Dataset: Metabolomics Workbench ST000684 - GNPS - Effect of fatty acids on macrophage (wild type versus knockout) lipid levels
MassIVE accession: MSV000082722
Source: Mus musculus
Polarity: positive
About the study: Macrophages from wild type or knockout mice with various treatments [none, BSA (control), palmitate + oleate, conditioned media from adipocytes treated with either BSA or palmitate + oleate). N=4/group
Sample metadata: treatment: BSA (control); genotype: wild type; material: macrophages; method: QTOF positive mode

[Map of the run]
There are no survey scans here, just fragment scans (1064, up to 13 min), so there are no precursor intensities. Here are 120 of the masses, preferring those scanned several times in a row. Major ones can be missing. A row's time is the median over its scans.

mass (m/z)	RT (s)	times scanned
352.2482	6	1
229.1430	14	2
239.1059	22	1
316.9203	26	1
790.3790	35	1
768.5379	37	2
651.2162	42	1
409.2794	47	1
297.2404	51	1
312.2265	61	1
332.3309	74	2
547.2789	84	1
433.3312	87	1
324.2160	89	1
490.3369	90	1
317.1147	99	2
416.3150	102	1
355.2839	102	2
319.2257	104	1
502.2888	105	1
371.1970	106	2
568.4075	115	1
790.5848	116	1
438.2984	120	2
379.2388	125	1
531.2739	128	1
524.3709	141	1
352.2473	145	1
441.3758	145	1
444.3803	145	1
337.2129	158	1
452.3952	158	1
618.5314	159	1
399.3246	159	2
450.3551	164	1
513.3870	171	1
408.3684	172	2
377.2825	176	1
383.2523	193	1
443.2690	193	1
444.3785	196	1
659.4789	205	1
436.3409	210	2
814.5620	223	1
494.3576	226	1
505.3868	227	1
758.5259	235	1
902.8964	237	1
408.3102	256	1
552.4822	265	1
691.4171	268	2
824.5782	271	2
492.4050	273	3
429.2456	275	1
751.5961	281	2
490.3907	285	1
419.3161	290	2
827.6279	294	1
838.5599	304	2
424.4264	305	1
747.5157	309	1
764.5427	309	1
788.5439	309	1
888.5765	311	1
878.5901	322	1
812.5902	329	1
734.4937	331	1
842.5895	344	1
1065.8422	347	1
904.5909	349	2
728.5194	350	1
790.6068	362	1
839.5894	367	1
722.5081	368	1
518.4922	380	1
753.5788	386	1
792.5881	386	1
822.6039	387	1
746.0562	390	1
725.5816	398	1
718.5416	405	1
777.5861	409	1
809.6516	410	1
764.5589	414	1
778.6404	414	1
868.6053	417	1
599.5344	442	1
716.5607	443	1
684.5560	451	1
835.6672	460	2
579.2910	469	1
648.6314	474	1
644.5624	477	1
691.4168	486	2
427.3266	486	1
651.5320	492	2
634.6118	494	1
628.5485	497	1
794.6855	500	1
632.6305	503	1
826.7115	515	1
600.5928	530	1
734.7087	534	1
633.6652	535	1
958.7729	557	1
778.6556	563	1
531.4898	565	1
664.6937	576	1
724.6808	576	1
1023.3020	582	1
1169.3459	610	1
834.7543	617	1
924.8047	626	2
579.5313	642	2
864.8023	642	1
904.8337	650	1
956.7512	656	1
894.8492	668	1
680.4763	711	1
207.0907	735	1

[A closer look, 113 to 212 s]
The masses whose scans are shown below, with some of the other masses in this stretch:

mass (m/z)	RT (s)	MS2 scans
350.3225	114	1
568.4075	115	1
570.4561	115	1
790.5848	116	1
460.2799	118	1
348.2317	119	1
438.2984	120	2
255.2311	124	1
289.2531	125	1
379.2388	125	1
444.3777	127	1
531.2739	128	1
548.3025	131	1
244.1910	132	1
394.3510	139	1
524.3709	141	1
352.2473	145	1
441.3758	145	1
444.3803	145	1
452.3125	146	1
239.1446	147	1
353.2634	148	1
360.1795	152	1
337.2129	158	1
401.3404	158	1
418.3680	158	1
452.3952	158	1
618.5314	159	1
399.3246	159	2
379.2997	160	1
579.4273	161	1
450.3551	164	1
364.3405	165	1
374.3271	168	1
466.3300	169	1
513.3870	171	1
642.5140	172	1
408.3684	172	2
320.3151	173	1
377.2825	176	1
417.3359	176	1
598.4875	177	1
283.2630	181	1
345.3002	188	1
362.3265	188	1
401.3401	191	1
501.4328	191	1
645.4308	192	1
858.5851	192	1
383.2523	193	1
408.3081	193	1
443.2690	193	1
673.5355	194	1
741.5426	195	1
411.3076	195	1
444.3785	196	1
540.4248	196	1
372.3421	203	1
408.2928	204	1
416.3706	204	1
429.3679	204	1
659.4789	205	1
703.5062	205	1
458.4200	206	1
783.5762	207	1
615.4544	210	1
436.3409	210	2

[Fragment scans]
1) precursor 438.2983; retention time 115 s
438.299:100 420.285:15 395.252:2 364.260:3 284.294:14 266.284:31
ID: [M+H]+ of LPE O-16:1, C21H44NO6P; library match, given at the level the spectrum supports. Class: ether lysophosphatidylethanolamine.
Annotated peaks: 266.284: C18H36N+ | 284.294: C18H38NO+ | 364.260: C18H39NO4P+ | 420.285: C21H43NO5P+ | 438.299: precursor

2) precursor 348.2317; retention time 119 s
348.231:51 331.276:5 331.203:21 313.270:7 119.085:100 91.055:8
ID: Ion C24H30NO+, likely [M+NH4]+ of C24H26O; structure open. (p = 0.90).
Annotated peaks: 91.055: C7H7+ | 119.085: C9H11+ | 331.203: C24H27O+ | 348.231: precursor
Ranked candidates for C24H26O [M+NH4]+: 2,4-Bis(1-methyl-1-phenylethyl)phenol, CC(C)(c1ccccc1)c1ccc(O)c(C(C)(C)c2ccccc2)c1, p=18% | 3,5-bis(2-phenylpropan-2-yl)phenol, CC(C)(c1ccccc1)c1cc(O)cc(C(C)(C)c2ccccc2)c1, p=3% | other, p=79%

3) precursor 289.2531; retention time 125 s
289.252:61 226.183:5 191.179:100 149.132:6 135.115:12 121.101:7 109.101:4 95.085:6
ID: Ion formula C20H33O+; adduct and structure open. (p = 1.00).
Annotated peaks: 95.085: C7H11+ | 109.101: C8H13+ | 121.101: C9H13+ | 149.132: C11H17+ | 191.179: C14H23+ | 289.252: precursor

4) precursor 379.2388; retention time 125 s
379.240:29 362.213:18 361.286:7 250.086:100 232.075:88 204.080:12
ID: C24H27NO2, seen as [M+NH4]+; assigned to Octocrylene, CCCCC(CC)COC(=O)C(C#N)=C(c1ccccc1)c1ccccc1. (p = 0.94). Class: Benzene and substituted derivatives.
Annotated peaks: 204.080: C15H10N+ (piece *C(C#N)=C(c1ccccc1)c1ccccc1) | 250.086: C16H12NO2+ (piece *OC(=O)C(C#N)=C(c1ccccc1)c1ccccc1) | 379.240: precursor
Ranked candidates for C24H27NO2 [M+NH4]+: Octocrylene, CCCCC(CC)COC(=O)C(C#N)=C(c1ccccc1)c1ccccc1, p=94% | other, p=6%

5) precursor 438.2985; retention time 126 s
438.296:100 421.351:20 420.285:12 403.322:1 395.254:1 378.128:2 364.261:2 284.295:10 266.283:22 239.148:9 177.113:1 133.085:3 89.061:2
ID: Likely the lipid LPE O-16:1 (C21H44NO6P, [M+H]+). (p = 0.88).
Annotated peaks: 266.283: C18H36N+ | 284.295: C18H38NO+ | 364.261: C18H39NO4P+ | 395.254: C19H40O6P+ | 420.285: C21H43NO5P+ | 438.296: precursor

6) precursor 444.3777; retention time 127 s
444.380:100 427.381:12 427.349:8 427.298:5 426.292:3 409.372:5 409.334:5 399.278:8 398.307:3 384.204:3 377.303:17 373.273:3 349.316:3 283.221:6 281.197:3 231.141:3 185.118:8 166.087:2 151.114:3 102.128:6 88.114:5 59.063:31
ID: Mass differences fit NH3 to 427.349. Small ions: 102.128 C6H16N+. No confident formula. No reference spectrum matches.

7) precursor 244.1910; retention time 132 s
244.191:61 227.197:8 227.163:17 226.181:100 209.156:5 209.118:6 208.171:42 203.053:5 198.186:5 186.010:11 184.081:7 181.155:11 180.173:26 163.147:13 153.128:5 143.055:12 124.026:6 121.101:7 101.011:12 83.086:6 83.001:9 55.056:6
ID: Ion C13H26NO3+, likely [M+H]+ of C13H25NO3; structure open. This scan alone may not settle the call. (p = 0.89).
Annotated peaks: 83.086: C6H11+ | 121.101: C9H13+ | 163.147: C12H19+ | 180.173: C12H22N+ | 226.181: C13H24NO2+ | 227.163: C13H23O3+ | 244.191: precursor

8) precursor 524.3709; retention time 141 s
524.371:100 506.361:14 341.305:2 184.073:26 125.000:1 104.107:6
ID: lysophosphatidylcholine; LPC 18:0; C26H54NO7P; [M+H]+.
Annotated peaks: 104.107: C5H14NO+ | 125.000: C2H6O4P+ | 184.073: C5H15NO4P+ | 341.305: C21H41O3+ | 506.361: C26H53NO6P+ | 524.371: precursor

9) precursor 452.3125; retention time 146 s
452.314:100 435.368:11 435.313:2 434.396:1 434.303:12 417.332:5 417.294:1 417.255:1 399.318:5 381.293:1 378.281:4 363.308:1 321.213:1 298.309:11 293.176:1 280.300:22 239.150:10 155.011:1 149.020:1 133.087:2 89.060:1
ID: [M+H]+ of LPE O-17:1, C22H46NO6P. (p = 0.91).
Annotated peaks: 280.300: C19H38N+ | 298.309: C19H40NO+ | 434.303: C22H45NO5P+ | 452.314: precursor

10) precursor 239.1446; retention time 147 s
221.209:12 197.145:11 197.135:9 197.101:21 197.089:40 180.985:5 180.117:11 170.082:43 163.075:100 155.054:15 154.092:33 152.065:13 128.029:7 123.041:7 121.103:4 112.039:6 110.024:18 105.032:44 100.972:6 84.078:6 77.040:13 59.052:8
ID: No confident formula. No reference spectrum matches.

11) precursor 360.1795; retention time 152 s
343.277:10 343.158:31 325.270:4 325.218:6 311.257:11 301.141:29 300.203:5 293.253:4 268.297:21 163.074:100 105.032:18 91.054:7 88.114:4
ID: Ion formula C20H26NO5+; adduct and structure open. (p = 0.91).
Annotated peaks: 91.054: C7H7+ | 105.032: C7H5O+ | 163.074: C10H11O2+

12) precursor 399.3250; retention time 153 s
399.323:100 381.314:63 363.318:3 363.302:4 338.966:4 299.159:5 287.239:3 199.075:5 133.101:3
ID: Ion formula C27H43O2+; adduct and structure open. (p = 0.99). Class: Steroids and steroid derivatives.
Annotated peaks: 133.101: C10H13+ | 363.302: C27H39+ | 381.314: C27H41O+ | 399.323: precursor
Ranked candidates: Calcitriol, C=C1C(=CC=C2CCCC3(C)C2CCC3C(C)CCCC(C)(C)O)CC(O)CC1O as [M+H-H2O]+, p=27% | 1alpha,25-Dihydroxy-previtamin D3, CC1=C(C=CC2=CCCC3(C)C2CCC3C(C)CCCC(C)(C)O)CC(O)CC1O as [M+H-H2O]+, p=11% | Tacalcitol, C=C1C(=CC=C2CCCC3(C)C2CCC3C(C)CCC(O)C(C)C)CC(O)CC1O as [M+H-H2O]+, p=10% | CC(C)CCCC(C)C1CCC2C3=CC=C4CC(O)C5OC5C4(C)C3CCC21C as [M+H]+, p=8% | 25-hydroxycholest-4,6-dien-3-one, CC(CCCC(C)(C)O)C1CCC2C3C=CC4=CC(=O)CCC4(C)C3CCC12C as [M+H]+, p=5% | other, p=39%

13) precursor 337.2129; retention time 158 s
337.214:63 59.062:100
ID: Tentative composition C18H29N2O4+. This ion alone may not settle the call. Some main peaks are unassigned, so the spectrum may be mixed.

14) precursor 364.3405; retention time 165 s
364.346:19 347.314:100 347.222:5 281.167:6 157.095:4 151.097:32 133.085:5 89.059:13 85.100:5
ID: [M+NH4]+ of C20H42O4; a weak lead is 2-[2-(2-tetradecoxyethoxy)ethoxy]ethanol, CCCCCCCCCCCCCCOCCOCCOCCO or something close to it. (p = 0.67). Class: Organooxygen compounds.
Annotated peaks: 151.097: C6H15O4+ | 347.314: C20H43O4+

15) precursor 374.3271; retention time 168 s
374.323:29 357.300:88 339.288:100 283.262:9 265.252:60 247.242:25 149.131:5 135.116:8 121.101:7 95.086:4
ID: [M+NH4]+ of MG 18:1, C21H40O4. (p = 0.91).
Annotated peaks: 121.101: C9H13+ | 135.116: C10H15+ | 247.242: C18H31+ | 265.252: C18H33O+ | 283.262: C18H35O2+ | 339.288: C21H39O3+ | 357.300: C21H41O4+ | 374.323: precursor

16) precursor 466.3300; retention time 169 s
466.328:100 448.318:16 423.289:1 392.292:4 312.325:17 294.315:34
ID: Ion C23H49NO6P+, likely [M+H]+ of C23H48NO6P; structure open. (p = 0.98). Class: Glycerophospholipids.
Annotated peaks: 294.315: C20H40N+ | 312.325: C20H42NO+ | 392.292: C20H43NO4P+ | 448.318: C23H47NO5P+ | 466.328: precursor

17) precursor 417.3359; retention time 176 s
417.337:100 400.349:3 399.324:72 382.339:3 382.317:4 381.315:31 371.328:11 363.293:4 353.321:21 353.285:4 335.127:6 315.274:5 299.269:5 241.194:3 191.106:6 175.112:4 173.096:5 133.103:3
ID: Ion formula C27H45O3+; adduct and structure open. (p = 1.00). Class: Steroids and steroid derivatives.
Annotated peaks: 173.096: C12H13O+ | 175.112: C12H15O+ | 191.106: C12H15O2+ | 241.194: C18H25+ | 353.285: C25H37O+ | 353.321: C26H41+ | 371.328: C26H43O+ | 381.315: C27H41O+ | 399.324: C27H43O2+ | 417.337: precursor

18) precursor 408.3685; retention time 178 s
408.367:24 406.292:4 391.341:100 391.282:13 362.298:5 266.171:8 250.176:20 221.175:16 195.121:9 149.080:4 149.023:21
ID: Tentative composition C22H50NO5+. (p = 0.66).
Annotated peaks: 149.080: C6H13O4+ | 195.121: C8H19O5+ | 221.175: C11H25O4+ | 391.341: C22H47O5+ | 408.367: precursor
Ranked candidates for C22H46O5 [M+NH4]+: 2-[2-[2-(2-tetradecoxyethoxy)ethoxy]ethoxy]ethanol, CCCCCCCCCCCCCCOCCOCCOCCOCCO, p=21% | CC(C)CCCC(C)CCCC(C)CCCOCC(O)COCC(O)CO, p=14% | 3-(3-hexadecoxy-2-hydroxypropoxy)propane-1,2-diol, CCCCCCCCCCCCCCCCOCC(O)COCC(O)CO, p=3% | other, p=62%

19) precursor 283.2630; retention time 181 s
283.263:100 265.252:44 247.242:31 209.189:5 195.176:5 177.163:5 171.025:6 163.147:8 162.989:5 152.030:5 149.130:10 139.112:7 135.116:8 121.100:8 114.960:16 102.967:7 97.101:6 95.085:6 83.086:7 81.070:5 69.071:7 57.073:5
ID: Ion formula C18H35O2+; adduct and structure open. (p = 1.00).
Annotated peaks: 81.070: C6H9+ | 83.086: C6H11+ | 95.085: C7H11+ | 97.101: C7H13+ | 135.116: C10H15+ | 139.112: C9H15O+ | 209.189: C14H25O+ | 247.242: C18H31+ | 265.252: C18H33O+ | 283.263: precursor

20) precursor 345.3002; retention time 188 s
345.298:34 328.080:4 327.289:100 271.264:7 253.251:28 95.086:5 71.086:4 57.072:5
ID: Ion formula C20H41O4+; adduct and structure open. (p = 1.00). Class: Glycerolipids.
Annotated peaks: 71.086: C5H11+ | 95.086: C7H11+ | 253.251: C17H33O+ | 271.264: C17H35O2+ | 327.289: C20H39O3+ | 345.298: precursor

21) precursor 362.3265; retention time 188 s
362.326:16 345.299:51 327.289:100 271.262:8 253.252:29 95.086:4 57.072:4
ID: Likely the lipid MG 17:0 (C20H40O4, [M+NH4]+). (p = 0.83).
Annotated peaks: 95.086: C7H11+ | 253.252: C17H33O+ | 271.262: C17H35O2+ | 327.289: C20H39O3+ | 345.299: C20H41O4+ | 362.326: precursor

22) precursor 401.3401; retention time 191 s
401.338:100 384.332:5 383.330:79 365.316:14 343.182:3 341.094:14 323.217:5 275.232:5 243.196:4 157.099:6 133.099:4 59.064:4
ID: Ion C27H45O2+, likely [M+H]+ of C27H44O2; structure open. (p = 0.97). Class: Steroids and steroid derivatives.
Annotated peaks: 383.330: C27H43O+ | 401.338: precursor
Ranked candidates for C27H44O2 [M+H]+: alfacalcidol, C=C1C(=CC=C2CCCC3(C)C2CCC3C(C)CCCC(C)C)CC(O)CC1O, p=35% | cholesta-5,7-dien-3beta,25-diol, CC(CCCC(C)(C)O)C1CCC2C3=CC=C4CC(O)CCC4(C)C3CCC21C, p=10% | cholesta-5,7-dien-3beta,24S-diol, CC(C)C(O)CCC(C)C1CCC2C3=CC=C4CC(O)CCC4(C)C3CCC21C, p=7% | Cholesta-5,7-diene-1,3-diol, CC(C)CCCC(C)C1CCC2C3=CC=C4CC(O)CC(O)C4(C)C3CCC21C, p=4% | other, p=44%

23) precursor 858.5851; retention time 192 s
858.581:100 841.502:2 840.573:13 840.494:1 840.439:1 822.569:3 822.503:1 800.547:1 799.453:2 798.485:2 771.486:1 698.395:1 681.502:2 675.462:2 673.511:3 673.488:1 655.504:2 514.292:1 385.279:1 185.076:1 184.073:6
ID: Mass differences fit H2O to 840.573, C8H13NO5 to 655.504. No confident formula. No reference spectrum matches.

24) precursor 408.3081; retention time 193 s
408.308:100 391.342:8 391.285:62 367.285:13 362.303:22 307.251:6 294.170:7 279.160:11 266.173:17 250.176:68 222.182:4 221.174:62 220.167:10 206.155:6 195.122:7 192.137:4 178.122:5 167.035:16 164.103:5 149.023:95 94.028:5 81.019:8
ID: Ion formula C24H42NO4+; adduct and structure open. (p = 0.99). Class: Benzene and substituted derivatives.
Annotated peaks: 149.023: C8H5O3+ | 178.122: C11H16NO+ | 192.137: C12H18NO+ | 221.174: C11H25O4+ | 266.173: C15H24NO3+ | 279.160: C16H23O4+ | 294.170: C16H24NO4+ | 362.303: C23H40NO2+ | 367.285: C22H39O4+ | 391.285: C24H39O4+ | 408.308: precursor

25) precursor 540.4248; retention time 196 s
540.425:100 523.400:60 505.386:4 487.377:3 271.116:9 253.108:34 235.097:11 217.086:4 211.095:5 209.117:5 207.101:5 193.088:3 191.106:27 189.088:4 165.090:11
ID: Tentative composition C31H58NO6+. (p = 0.69).
Annotated peaks: 165.090: C10H13O2+ | 191.106: C12H15O2+ | 207.101: C12H15O3+ | 209.117: C12H17O3+ | 211.095: C11H15O4+ | 217.086: C13H13O3+ | 235.097: C13H15O4+ | 253.108: C13H17O5+ | 271.116: C13H19O6+ | 487.377: C31H51O4+ | 505.386: C31H53O5+ | 523.400: C31H55O6+ | 540.425: precursor

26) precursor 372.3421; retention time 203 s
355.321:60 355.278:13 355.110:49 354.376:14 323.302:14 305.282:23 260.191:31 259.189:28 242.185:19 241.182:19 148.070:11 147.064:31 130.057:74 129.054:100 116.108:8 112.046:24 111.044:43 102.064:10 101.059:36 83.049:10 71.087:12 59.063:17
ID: No confident formula. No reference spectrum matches.

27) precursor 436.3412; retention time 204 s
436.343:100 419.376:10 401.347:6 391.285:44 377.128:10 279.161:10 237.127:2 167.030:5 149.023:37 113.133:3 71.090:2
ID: Ion C26H46NO4+, likely [M+NH4]+ of C26H42O4; structure open. (p = 0.88). Class: Benzene and substituted derivatives. This scan alone may not settle the call.
Annotated peaks: 149.023: C8H5O3+ | 237.127: C17H17O+ | 391.285: C24H39O4+ | 436.343: precursor

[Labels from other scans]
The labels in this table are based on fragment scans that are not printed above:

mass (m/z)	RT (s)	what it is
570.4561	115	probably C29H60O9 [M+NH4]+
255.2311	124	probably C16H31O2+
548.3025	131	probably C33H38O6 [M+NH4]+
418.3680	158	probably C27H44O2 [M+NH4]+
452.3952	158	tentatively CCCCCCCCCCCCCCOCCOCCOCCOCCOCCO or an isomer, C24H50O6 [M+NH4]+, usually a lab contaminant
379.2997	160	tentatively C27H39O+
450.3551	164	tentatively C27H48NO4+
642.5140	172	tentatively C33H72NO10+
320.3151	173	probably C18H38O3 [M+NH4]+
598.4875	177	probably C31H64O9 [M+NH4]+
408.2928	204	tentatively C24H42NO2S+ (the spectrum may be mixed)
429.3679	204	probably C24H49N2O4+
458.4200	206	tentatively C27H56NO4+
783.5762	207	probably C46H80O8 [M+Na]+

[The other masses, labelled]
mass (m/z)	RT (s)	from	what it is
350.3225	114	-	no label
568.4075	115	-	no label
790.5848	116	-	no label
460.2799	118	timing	probably [M+Na]+ of the molecule that gives 438.2984 (putatively LPE O-16:1)
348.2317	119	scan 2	probably C24H26O [M+NH4]+
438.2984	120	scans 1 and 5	putatively LPE O-16:1, C21H44NO6P [M+H]+
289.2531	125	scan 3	C20H33O+
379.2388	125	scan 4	Octocrylene, C24H27NO2 [M+NH4]+, usually a lab contaminant
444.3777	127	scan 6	no label
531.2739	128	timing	probably [M+H]+ of the molecule that gives 548.3025 (C33H38O6)
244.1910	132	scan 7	probably C13H25NO3 [M+H]+
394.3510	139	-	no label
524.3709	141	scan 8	LPC 18:0, C26H54NO7P [M+H]+
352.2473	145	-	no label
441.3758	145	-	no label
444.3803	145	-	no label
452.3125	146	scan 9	LPE O-17:1, C22H46NO6P [M+H]+
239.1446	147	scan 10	no label
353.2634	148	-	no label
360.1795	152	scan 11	C20H26NO5+
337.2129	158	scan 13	tentatively C18H29N2O4+ (the spectrum may be mixed)
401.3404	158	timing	probably [M+H]+ of the molecule that gives 418.3680 (C27H44O2)
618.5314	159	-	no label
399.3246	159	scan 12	C27H43O2+
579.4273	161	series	likely a PEG-type polymer or detergent, in a series 44.026 Da apart in neutral mass
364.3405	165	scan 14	tentatively 2-[2-(2-tetradecoxyethoxy)ethoxy]ethanol or an isomer, C20H42O4 [M+NH4]+, usually a lab contaminant
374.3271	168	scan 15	MG 18:1, C21H40O4 [M+NH4]+
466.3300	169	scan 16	probably C23H48NO6P [M+H]+
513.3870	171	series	likely a PEG-type polymer or detergent, in a series 44.026 Da apart in neutral mass
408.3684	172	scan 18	tentatively C22H50NO5+
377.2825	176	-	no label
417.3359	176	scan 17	C27H45O3+
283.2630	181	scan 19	C18H35O2+
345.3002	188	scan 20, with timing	probably [M+H]+ of the molecule that gives 362.3265 (likely MG 17:0)
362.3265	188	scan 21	likely MG 17:0, C20H40O4 [M+NH4]+
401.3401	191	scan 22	probably C27H44O2 [M+H]+
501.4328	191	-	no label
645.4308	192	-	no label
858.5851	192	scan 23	no label
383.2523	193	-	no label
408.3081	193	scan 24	C24H42NO4+
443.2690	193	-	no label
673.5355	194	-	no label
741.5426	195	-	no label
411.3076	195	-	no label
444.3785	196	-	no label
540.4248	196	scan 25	tentatively C31H58NO6+
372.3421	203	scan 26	no label
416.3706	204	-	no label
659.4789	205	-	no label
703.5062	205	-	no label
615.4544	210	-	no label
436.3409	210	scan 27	probably C26H42O4 [M+NH4]+

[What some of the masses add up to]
- At 120 s, 2 masses probably come from one molecule, putatively LPE O-16:1 (C21H44NO6P): 438.2984 [M+H]+ and 460.2799 [M+Na]+.
- At 131 s, 2 masses probably come from one molecule, C33H38O6: 548.3025 [M+NH4]+ and 531.2739 [M+H]+.
- At 158 s, 2 masses probably come from one molecule, C27H44O2: 418.3680 [M+NH4]+ and 401.3404 [M+H]+.
- At 188 s, 2 masses probably come from one molecule, likely MG 17:0 (C20H40O4): 362.3265 [M+NH4]+ and 345.3002 [M+H]+.